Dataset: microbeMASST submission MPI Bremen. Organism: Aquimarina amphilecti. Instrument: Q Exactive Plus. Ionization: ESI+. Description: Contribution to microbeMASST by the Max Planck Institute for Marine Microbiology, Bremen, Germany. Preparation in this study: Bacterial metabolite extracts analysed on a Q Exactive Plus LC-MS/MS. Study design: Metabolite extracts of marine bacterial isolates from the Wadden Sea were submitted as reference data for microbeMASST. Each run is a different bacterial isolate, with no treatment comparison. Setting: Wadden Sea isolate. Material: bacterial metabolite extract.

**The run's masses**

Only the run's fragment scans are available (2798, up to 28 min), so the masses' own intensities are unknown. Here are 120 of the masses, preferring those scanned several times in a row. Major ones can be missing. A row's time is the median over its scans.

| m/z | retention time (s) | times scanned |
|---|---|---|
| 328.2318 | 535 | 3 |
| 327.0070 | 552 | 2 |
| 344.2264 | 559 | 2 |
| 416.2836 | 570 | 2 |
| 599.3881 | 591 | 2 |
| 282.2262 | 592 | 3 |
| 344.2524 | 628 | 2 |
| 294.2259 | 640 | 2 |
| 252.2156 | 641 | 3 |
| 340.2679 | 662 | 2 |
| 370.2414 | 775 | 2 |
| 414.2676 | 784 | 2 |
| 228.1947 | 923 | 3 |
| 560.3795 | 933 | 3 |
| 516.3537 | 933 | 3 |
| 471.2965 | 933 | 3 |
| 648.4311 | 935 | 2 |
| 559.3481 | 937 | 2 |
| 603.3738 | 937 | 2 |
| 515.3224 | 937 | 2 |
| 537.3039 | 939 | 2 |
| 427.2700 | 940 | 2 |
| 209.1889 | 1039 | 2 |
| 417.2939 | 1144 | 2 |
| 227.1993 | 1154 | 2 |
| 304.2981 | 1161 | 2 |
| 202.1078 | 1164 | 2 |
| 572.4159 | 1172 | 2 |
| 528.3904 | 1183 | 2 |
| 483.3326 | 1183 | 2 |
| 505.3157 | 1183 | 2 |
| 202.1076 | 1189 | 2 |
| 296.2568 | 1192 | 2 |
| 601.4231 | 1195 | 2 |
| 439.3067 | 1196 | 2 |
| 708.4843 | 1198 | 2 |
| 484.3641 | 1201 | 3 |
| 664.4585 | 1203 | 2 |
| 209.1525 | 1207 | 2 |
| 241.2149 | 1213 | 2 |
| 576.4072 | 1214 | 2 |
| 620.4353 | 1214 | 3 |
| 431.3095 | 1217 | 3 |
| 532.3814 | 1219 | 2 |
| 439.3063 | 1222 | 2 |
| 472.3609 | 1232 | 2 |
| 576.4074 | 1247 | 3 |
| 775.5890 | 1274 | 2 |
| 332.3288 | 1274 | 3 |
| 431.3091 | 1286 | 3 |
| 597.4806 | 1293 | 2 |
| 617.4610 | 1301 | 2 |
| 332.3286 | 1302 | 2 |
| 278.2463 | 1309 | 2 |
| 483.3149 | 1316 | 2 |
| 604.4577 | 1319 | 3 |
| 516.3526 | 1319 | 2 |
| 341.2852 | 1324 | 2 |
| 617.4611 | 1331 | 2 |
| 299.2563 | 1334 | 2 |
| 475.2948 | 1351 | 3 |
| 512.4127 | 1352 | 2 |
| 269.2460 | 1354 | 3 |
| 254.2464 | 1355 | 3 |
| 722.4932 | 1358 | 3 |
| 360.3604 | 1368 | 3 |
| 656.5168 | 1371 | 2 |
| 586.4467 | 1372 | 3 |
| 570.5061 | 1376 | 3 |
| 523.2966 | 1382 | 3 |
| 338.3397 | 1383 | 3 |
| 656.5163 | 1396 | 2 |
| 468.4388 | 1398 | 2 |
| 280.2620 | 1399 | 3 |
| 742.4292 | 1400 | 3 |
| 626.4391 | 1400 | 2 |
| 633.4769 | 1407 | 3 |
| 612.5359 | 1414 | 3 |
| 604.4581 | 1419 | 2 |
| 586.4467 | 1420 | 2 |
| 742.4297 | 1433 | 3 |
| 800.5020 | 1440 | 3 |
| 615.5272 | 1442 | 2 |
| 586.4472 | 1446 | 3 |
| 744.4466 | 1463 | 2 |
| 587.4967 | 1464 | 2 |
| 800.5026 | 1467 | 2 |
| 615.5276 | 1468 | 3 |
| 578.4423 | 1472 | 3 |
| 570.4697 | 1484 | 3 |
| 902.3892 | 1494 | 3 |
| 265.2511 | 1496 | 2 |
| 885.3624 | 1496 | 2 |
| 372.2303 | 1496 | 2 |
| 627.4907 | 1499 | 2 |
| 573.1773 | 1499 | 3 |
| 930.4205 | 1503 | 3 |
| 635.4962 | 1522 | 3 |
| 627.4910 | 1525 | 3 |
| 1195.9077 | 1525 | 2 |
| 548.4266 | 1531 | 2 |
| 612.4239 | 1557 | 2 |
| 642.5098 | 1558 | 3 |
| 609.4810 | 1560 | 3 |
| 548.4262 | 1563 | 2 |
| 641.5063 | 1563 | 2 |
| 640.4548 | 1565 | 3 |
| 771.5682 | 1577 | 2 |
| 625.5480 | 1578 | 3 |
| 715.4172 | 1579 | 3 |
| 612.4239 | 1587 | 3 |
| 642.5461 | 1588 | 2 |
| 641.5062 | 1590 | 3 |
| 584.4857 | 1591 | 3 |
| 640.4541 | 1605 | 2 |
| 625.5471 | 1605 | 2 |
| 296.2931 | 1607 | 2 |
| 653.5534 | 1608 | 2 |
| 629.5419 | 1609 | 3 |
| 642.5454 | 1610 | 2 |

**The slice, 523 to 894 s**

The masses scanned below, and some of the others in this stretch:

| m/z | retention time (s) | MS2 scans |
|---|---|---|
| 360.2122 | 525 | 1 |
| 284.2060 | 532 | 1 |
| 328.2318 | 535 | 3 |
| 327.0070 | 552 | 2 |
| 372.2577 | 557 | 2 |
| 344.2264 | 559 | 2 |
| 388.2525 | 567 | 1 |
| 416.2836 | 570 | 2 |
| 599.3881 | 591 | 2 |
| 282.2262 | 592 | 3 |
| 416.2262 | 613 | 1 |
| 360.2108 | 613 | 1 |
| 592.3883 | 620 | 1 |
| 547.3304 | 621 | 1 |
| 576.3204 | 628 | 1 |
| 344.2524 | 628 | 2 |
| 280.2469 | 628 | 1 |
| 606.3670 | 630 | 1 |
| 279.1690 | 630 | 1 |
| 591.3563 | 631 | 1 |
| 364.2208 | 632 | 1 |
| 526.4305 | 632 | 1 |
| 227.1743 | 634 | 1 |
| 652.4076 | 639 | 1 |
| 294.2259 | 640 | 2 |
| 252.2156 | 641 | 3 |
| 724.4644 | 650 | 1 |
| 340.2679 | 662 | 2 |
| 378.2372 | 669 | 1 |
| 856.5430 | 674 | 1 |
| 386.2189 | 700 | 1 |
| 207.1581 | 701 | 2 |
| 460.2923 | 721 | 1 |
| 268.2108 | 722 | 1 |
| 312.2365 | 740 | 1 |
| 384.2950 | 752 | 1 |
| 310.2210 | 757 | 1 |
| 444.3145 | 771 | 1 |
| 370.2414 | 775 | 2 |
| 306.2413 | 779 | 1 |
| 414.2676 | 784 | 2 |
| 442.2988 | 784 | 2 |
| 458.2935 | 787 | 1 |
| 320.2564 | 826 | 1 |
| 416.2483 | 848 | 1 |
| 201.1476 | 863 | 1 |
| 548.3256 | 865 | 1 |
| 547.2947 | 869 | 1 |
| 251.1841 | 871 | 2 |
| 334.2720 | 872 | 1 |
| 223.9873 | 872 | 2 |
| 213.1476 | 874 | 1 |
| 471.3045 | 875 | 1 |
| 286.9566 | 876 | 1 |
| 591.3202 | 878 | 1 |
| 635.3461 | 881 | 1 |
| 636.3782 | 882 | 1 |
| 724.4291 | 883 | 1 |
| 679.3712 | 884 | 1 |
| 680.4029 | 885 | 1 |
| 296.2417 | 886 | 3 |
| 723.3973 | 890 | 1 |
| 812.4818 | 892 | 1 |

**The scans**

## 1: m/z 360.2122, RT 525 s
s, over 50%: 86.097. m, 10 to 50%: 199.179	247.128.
Likely formula C16H29N3O6 ([M+H]+, ion C16H30N3O6+). (p = 0.96).
Structure candidates for C16H29N3O6 [M+H]+, most likely first:
  Ile-Ile-Asp, CCC(C)C(N)C(=O)NC(C(=O)NC(CC(=O)O)C(=O)O)C(C)CC, p=11%
  Ile-Leu-Asp, CCC(C)C(N)C(=O)NC(CC(C)C)C(=O)NC(CC(=O)O)C(=O)O, p=9%
  Leu-Ile-Asp, CCC(C)C(NC(=O)C(N)CC(C)C)C(=O)NC(CC(=O)O)C(=O)O, p=8%
  Leu-Leu-Asp, CC(C)CC(N)C(=O)NC(CC(C)C)C(=O)NC(CC(=O)O)C(=O)O, p=6%
  none of these, p=66%
Peak assignments:
  86.097 C5H12N+
  199.179 C11H23N2O+
  247.128 C10H19N2O5+

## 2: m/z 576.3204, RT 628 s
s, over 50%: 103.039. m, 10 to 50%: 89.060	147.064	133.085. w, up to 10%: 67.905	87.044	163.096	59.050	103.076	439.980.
Likely formula C24H46O14 ([M+NH4]+, ion C24H50NO14+). (p = 0.82).
Structure candidates for C24H46O14 [M+NH4]+, most likely first:
  COC(=O)CCOCCOCCOCCOCCOCCOCCOCCOCCOCCOCC(=O)O, p=27%
  O=CCOCCOCCOCCOCCOCCOCCOCCOCCOCCOCCOCC(=O)O, p=14%
  CC(=O)OCCOCCOCCOCCOCCOCCOCCOCCOCCOCCOCC(=O)O, p=14%
  COC(=O)COCCOCCOCCOCCOCCOCCOCCOCCOCCOCC(=O)OC, p=4%
  none of these, p=41%
Peak assignments:
  59.050 C3H7O+
  87.044 C4H7O2+
  89.060 C4H9O2+
  103.039 C4H7O3+
  133.085 C6H13O3+
  147.064 C6H11O4+
  163.096 C7H15O4+

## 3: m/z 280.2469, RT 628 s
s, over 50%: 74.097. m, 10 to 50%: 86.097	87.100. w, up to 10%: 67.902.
Small ions: 74.097 C4H12N+.

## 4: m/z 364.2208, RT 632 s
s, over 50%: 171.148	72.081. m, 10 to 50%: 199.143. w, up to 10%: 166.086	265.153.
[M+H]+ of C19H29N3O4; probably Val-Val-Phe, CC(C)C(N)C(=O)NC(C(=O)NC(Cc1ccccc1)C(=O)O)C(C)C or a near isomer. (p = 0.75).
Peak assignments:
  72.081 C4H10N+
  166.086 C9H12NO2+
  171.148 C9H19N2O+
  265.153 C14H21N2O3+ loss of C5H9NO

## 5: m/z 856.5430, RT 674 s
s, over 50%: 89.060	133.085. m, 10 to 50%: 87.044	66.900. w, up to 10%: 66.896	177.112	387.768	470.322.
Ion formula probably C38H82NO19+. (p = 0.66). Likely class: Organooxygen compounds.
Structure candidates for C38H78O19 [M+NH4]+, most likely first:
  CCC(CO)(COCCOCCOCCOCCOCCOCCOCCOCCO)COCCOCCOCCOCCOCCOCCOCCOCCO (in silico), p=8%
  OCCOCCOCCOCCOCCOCCOCCOCCOCCCCOCCOCCOCCOCCOCCOCCOCCOCCOCCO, p=4%
  none of these, p=88%
Peak assignments:
  87.044 C4H7O2+
  89.060 C4H9O2+
  133.085 C6H13O3+

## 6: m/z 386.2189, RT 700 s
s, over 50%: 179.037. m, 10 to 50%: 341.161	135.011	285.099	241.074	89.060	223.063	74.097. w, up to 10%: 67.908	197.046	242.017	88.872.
Small ions: 89.060 C4H9O2+, 74.097 C4H12N+.

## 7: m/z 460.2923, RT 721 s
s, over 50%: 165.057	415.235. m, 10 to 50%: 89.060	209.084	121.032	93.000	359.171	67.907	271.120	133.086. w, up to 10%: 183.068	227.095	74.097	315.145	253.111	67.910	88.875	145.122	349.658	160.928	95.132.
Mass differences fit C2H7N to 415.235. Small ions: 145.122 C8H17O2+, 133.086 C6H13O3+, 89.060 C4H9O2+, 74.097 C4H12N+. Commonly read as 89.060 (polyethylene glycol unit), though other structures fit.

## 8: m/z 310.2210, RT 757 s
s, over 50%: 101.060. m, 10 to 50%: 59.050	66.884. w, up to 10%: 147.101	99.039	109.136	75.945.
Ion formula probably C14H32NO6+. (p = 0.53).
Peak assignments:
  59.050 C3H7O+
  101.060 C5H9O2+
  147.101 C7H15O3+

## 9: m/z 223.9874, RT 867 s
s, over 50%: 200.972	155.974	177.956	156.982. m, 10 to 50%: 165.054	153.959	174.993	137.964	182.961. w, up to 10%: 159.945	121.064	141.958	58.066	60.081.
Reads as inorganic or metal-containing ion. (p = 0.80)

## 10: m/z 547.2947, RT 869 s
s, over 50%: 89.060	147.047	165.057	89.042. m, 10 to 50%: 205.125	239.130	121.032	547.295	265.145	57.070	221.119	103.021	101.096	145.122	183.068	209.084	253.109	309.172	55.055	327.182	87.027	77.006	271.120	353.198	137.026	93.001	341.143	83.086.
Small ions: 101.096 C6H13O+, 89.060 C4H9O2+, 83.086 C6H11+, 57.070 C4H9+. Commonly read as 89.060 (polyethylene glycol unit), though other structures fit.

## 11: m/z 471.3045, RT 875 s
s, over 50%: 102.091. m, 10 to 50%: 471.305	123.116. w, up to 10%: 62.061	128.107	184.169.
Ion formula probably C24H43N2O7+. (p = 0.80).
Peak assignments:
  62.061 C2H8NO+
  102.091 C5H12NO+
  123.116 C9H15+
  471.305 C24H43N2O7+ precursor

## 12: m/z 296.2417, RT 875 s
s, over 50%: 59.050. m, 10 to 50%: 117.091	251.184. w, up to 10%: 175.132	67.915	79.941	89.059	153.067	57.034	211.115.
Likely formula C14H30O5 ([M+NH4]+, ion C14H34NO5+). (p = 0.70).
Structure candidates for C14H30O5 [M+NH4]+, most likely first:
  CCOCC(C)OCC(C)OCC(C)OCC(C)O, p=27%
  2-[2-[2-(2-ethoxypropoxy)propoxy]propoxy]propan-1-ol, CCOC(C)COC(C)COC(C)COC(C)CO, p=8%
  CCOCCCOCCCOCCCOCCCO (in silico), p=3%
  none of these, p=62%
Peak assignments:
  59.050 C3H7O+
  117.091 C6H13O2+
  251.184 C12H27O5+ loss of C2H7N

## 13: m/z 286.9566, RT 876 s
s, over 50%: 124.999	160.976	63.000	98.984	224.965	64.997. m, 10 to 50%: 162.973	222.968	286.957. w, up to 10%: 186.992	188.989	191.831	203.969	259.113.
Likely Tris(2-chloroethyl) phosphate, O=P(OCCCl)(OCCCl)OCCCl (C6H12Cl3O4P, [M+H]+). (p = 0.88) Likely class: Organic phosphoric acids and derivatives. The selected precursor is its M+2 isotope peak.

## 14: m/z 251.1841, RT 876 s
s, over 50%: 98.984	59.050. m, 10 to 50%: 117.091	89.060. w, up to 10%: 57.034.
The ion is C12H27O5+. Much of the strong signal is not assigned to this ion.

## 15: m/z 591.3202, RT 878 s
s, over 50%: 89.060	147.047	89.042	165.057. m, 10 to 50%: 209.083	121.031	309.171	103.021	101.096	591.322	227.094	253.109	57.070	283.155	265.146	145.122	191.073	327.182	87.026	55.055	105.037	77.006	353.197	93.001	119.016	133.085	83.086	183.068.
Small ions: 145.122 C8H17O2+, 101.096 C6H13O+, 89.060 C4H9O2+, 83.086 C6H11+, 57.070 C4H9+, 55.055 C4H7+. Commonly read as 89.060 (polyethylene glycol unit), though other structures fit. Formula candidates: C28H52N2O7PS+ 0.28.

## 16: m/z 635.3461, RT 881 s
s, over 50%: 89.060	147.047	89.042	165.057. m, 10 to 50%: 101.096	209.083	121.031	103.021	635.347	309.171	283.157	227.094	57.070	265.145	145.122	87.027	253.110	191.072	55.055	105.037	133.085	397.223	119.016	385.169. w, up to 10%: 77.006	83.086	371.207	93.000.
Small ions: 145.122 C8H17O2+, 133.085 C6H13O3+, 101.096 C6H13O+, 89.060 C4H9O2+, 83.086 C6H11+, 57.070 C4H9+, 55.055 C4H7+. Commonly read as 89.060 (polyethylene glycol unit), though other structures fit.

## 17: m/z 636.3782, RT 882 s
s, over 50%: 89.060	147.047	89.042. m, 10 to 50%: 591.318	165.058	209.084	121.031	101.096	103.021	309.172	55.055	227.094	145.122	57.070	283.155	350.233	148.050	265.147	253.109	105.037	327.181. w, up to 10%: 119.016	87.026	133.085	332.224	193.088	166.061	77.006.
Ion formula probably C27H58NO15+. This spectrum alone may not be enough to confirm it. (p = 0.54).
Peak assignments:
  55.055 C4H7+
  57.070 C4H9+
  89.060 C4H9O2+
  101.096 C6H13O+
  133.085 C6H13O3+
  145.122 C8H17O2+
  165.058 C12H7N+•
  209.084 C14H11NO+•
  227.094 C14H13NO2+•
  253.109 C16H15NO2+•
  265.147 C18H19NO+•
  283.155 C18H21NO2+•
  309.172 C20H23NO2+•

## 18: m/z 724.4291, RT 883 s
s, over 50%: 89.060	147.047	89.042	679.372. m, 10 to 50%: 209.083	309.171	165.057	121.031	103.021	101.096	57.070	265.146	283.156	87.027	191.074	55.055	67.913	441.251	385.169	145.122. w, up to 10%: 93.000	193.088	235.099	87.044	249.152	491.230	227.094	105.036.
Small ions: 101.096 C6H13O+, 89.060 C4H9O2+, 87.044 C4H7O2+, 57.070 C4H9+, 55.055 C4H7+. Commonly read as 89.060 (polyethylene glycol unit), though other structures fit.

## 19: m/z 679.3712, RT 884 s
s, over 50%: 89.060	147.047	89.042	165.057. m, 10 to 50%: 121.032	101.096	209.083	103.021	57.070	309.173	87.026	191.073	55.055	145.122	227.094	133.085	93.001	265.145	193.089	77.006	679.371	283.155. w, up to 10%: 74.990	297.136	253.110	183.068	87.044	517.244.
Small ions: 145.122 C8H17O2+, 133.085 C6H13O3+, 101.096 C6H13O+, 89.060 C4H9O2+, 87.044 C4H7O2+, 57.070 C4H9+, 55.055 C4H7+. Commonly read as 89.060 (polyethylene glycol unit), though other structures fit.

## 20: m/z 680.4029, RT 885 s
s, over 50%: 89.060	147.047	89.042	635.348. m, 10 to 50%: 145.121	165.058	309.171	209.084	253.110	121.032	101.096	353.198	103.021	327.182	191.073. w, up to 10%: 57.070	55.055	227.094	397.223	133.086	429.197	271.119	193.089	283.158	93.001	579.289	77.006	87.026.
Mass differences fit C2H7N to 635.348. Small ions: 133.086 C6H13O3+, 101.096 C6H13O+, 89.060 C4H9O2+, 57.070 C4H9+. Commonly read as 89.060 (polyethylene glycol unit), though other structures fit.

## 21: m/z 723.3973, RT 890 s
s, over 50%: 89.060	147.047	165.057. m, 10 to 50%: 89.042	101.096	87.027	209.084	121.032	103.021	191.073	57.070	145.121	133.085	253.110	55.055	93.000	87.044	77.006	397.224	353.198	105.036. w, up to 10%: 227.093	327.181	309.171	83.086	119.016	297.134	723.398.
Small ions: 133.085 C6H13O3+, 101.096 C6H13O+, 89.060 C4H9O2+, 87.044 C4H7O2+, 83.086 C6H11+, 57.070 C4H9+, 55.055 C4H7+. Commonly read as 133.085 (polyethylene glycol unit), 89.060 (polyethylene glycol unit), though other structures fit.

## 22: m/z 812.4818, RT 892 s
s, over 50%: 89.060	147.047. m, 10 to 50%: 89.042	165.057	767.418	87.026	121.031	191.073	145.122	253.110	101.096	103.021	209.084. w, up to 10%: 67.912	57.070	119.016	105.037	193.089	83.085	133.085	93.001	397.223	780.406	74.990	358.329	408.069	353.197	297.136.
Small ions: 145.122 C8H17O2+, 133.085 C6H13O3+, 101.096 C6H13O+, 89.060 C4H9O2+, 83.085 C6H11+. Commonly read as 89.060 (polyethylene glycol unit), though other structures fit.

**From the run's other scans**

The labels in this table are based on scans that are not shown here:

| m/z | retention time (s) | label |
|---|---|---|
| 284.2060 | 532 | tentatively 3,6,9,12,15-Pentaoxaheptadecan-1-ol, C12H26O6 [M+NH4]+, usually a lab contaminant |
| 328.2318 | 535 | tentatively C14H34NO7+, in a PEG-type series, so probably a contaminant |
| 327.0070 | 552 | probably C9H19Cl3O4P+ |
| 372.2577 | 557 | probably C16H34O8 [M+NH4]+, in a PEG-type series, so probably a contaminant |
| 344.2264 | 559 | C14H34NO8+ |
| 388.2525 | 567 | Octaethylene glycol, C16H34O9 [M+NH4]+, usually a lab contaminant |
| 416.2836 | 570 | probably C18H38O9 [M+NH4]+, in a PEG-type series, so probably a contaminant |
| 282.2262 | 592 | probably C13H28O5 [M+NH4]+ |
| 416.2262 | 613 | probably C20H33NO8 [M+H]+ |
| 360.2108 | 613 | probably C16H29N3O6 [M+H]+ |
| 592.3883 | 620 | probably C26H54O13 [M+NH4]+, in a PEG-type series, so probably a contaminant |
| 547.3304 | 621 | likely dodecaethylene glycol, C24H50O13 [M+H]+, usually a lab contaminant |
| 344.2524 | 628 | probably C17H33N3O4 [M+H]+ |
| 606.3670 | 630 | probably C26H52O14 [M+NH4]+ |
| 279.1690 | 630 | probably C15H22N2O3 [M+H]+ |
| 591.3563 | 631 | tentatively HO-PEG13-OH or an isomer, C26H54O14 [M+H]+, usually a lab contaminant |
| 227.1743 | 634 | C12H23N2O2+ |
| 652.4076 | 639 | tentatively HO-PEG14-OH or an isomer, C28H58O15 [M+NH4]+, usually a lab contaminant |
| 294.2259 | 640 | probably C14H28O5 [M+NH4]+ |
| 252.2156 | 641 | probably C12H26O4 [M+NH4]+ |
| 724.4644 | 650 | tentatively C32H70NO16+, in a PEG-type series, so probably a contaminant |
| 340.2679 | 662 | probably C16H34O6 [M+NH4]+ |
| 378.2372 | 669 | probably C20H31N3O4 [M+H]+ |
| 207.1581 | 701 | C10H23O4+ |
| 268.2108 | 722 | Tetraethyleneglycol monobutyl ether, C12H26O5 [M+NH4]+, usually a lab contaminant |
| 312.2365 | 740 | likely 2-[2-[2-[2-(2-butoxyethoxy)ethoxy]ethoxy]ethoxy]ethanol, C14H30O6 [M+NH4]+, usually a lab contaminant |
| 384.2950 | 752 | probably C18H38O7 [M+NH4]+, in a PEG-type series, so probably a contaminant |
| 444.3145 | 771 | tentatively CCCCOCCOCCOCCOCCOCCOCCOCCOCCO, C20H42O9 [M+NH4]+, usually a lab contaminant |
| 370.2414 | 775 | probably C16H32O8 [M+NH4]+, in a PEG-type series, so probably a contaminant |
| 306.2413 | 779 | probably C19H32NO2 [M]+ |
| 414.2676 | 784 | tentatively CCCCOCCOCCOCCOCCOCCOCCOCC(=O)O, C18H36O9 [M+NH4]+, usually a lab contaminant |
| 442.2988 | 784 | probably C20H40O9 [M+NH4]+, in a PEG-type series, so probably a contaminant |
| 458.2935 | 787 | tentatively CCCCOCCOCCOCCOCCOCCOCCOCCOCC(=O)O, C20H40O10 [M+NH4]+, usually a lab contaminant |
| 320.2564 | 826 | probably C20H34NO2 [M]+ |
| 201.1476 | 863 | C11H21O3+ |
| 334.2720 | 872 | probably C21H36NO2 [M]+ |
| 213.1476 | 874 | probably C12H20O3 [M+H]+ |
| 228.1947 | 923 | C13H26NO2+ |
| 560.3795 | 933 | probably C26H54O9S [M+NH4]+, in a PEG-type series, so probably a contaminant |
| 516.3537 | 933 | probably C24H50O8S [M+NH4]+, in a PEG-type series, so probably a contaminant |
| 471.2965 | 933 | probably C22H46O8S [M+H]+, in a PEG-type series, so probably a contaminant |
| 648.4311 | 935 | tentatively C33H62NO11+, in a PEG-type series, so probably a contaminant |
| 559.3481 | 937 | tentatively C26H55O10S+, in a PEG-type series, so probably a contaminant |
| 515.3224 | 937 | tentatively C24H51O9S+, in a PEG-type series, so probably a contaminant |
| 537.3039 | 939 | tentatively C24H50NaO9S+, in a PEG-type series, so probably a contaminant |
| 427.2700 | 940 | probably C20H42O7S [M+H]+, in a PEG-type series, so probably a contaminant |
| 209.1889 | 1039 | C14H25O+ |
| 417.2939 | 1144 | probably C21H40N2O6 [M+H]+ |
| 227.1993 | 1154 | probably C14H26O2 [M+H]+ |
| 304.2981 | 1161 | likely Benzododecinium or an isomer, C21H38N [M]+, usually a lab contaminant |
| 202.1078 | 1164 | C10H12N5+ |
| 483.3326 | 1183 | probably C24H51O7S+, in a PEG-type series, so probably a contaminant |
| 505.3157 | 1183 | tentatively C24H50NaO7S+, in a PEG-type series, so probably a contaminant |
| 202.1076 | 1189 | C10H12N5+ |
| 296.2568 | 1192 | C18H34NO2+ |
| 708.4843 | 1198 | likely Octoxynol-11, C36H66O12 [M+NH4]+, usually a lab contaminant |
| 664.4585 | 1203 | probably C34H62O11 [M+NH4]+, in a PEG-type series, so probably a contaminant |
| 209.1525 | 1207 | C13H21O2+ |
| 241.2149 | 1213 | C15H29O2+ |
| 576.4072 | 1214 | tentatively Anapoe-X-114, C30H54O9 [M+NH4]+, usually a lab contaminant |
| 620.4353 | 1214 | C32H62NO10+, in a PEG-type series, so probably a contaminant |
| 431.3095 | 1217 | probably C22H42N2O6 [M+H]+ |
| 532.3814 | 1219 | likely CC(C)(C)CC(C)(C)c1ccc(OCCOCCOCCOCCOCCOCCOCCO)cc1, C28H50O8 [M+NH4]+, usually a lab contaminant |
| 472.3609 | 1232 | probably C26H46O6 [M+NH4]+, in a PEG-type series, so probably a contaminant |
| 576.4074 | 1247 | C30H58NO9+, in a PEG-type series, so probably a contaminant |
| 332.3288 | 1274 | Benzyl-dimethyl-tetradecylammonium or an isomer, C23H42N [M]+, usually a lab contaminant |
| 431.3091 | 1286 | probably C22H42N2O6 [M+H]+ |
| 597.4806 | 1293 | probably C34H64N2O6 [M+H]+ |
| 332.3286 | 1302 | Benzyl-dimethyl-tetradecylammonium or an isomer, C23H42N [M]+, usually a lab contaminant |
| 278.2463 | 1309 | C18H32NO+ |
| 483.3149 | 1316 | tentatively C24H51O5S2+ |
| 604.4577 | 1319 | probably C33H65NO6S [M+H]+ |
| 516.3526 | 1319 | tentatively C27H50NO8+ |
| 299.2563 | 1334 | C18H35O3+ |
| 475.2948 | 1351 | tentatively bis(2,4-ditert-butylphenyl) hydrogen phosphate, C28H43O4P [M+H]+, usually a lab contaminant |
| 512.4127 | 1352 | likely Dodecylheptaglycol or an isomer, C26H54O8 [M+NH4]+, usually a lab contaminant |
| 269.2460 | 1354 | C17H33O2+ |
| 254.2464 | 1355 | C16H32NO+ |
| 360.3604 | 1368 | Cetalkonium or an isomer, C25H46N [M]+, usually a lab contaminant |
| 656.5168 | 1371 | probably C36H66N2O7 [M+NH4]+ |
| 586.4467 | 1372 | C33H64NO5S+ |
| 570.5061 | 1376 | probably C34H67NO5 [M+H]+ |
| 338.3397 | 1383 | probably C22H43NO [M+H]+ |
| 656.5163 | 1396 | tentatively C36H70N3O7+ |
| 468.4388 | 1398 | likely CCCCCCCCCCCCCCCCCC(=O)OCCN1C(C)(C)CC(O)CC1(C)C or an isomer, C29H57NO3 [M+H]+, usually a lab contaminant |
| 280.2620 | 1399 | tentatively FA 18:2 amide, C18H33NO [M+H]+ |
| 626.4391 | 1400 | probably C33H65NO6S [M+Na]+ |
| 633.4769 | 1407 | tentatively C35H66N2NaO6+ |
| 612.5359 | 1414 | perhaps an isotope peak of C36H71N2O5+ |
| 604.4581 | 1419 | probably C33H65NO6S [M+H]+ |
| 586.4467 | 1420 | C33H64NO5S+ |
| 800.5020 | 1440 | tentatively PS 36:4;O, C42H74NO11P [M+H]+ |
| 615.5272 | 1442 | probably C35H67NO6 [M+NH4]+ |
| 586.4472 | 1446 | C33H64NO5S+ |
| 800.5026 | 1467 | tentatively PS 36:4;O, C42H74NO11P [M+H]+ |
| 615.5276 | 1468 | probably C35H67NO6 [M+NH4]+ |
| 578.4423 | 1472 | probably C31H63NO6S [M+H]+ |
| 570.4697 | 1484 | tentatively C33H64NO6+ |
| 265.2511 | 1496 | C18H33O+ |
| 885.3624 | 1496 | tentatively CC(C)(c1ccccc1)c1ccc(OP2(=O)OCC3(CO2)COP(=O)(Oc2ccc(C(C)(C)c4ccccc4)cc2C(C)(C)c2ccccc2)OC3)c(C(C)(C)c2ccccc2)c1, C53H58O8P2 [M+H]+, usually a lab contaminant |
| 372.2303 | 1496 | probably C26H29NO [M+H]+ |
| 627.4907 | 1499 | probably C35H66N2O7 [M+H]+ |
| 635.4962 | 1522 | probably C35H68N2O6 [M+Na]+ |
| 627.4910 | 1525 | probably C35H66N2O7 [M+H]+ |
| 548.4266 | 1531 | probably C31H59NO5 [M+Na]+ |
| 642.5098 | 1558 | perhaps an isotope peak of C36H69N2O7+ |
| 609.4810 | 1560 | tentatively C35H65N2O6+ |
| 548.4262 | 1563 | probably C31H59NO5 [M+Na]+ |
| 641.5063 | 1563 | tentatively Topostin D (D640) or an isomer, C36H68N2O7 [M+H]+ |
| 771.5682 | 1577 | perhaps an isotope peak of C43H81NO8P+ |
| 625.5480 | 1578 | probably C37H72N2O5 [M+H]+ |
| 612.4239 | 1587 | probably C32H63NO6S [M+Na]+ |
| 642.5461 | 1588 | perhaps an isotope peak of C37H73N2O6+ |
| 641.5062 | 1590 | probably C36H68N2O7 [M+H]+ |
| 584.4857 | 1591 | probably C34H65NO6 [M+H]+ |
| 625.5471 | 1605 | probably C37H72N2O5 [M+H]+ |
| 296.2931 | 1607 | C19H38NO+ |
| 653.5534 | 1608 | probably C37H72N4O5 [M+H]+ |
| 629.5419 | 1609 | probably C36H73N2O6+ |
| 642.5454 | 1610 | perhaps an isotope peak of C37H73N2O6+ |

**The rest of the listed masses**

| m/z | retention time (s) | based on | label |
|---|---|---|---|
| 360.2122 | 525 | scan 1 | probably C16H29N3O6 [M+H]+ |
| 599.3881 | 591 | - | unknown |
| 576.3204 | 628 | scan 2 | probably C24H46O14 [M+NH4]+ |
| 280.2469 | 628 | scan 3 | unknown |
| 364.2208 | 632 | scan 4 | likely Val-Val-Phe or an isomer, C19H29N3O4 [M+H]+ |
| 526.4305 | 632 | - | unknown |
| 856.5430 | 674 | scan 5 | tentatively C38H82NO19+, in a PEG-type series, so probably a contaminant |
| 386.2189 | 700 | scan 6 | unknown |
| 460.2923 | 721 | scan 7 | unknown |
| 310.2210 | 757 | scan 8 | tentatively C14H32NO6+, in a PEG-type series, so probably a contaminant |
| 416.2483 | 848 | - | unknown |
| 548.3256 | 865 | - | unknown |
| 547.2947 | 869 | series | probably an ethoxylated polymer, one of a series with steps of C2H4O |
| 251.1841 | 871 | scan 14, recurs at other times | probably C12H27O5+ (the spectrum may be mixed) (perhaps background, or a peak's tail) |
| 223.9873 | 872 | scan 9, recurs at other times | probably an inorganic or metal-containing ion (perhaps background, or a peak's tail) |
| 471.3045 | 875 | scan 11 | tentatively C24H43N2O7+ |
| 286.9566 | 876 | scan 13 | perhaps an isotope peak of C6H13Cl3O4P+ |
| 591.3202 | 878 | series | probably an ethoxylated polymer, one of a series with steps of C2H4O |
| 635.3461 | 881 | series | probably an ethoxylated polymer, one of a series with steps of C2H4O |
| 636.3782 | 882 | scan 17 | tentatively C27H58NO15+ |
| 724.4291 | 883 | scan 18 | unknown |
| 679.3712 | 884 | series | probably an ethoxylated polymer, one of a series with steps of C2H4O |
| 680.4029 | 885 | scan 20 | unknown |
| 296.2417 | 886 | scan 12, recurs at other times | probably C14H30O5 [M+NH4]+ (perhaps background, or a peak's tail) |
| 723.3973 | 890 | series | probably an ethoxylated polymer, one of a series with steps of C2H4O |
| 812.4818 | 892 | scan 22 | unknown |
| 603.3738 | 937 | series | probably an ethoxylated polymer, one of a series with steps of C2H4O |
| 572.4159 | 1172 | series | probably an ethoxylated polymer, one of a series with steps of C2H4O |
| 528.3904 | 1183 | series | probably an ethoxylated polymer, one of a series with steps of C2H4O |
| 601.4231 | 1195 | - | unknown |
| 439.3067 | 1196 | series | probably an ethoxylated polymer, one of a series with steps of C2H4O |
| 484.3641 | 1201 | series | probably an ethoxylated polymer, one of a series with steps of C2H4O |
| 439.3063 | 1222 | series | probably an ethoxylated polymer, one of a series with steps of C2H4O |
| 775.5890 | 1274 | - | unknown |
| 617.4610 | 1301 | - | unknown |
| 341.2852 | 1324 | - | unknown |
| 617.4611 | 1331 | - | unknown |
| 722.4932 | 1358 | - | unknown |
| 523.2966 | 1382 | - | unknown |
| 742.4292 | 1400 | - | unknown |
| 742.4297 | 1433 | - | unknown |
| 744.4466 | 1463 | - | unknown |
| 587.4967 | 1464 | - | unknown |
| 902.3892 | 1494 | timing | probably [M+NH4]+ of the molecule that gives 885.3624 (C53H58O8P2), usually a lab contaminant |
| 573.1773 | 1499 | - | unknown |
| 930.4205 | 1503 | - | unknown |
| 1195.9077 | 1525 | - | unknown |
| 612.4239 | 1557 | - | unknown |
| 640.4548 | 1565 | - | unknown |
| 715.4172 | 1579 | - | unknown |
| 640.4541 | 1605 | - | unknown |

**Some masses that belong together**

- At 1496 s, 2 masses probably come from one molecule, tentatively CC(C)(c1ccccc1)c1ccc(OP2(=O)OCC3(CO2)COP(=O)(Oc2ccc(C(C)(C)c4ccccc4)cc2C(C)(C)c2ccccc2)OC3)c(C(C)(C)c2ccccc2)c1 (C53H58O8P2), usually a lab contaminant: 885.3624 [M+H]+ and 902.3892 [M+NH4]+.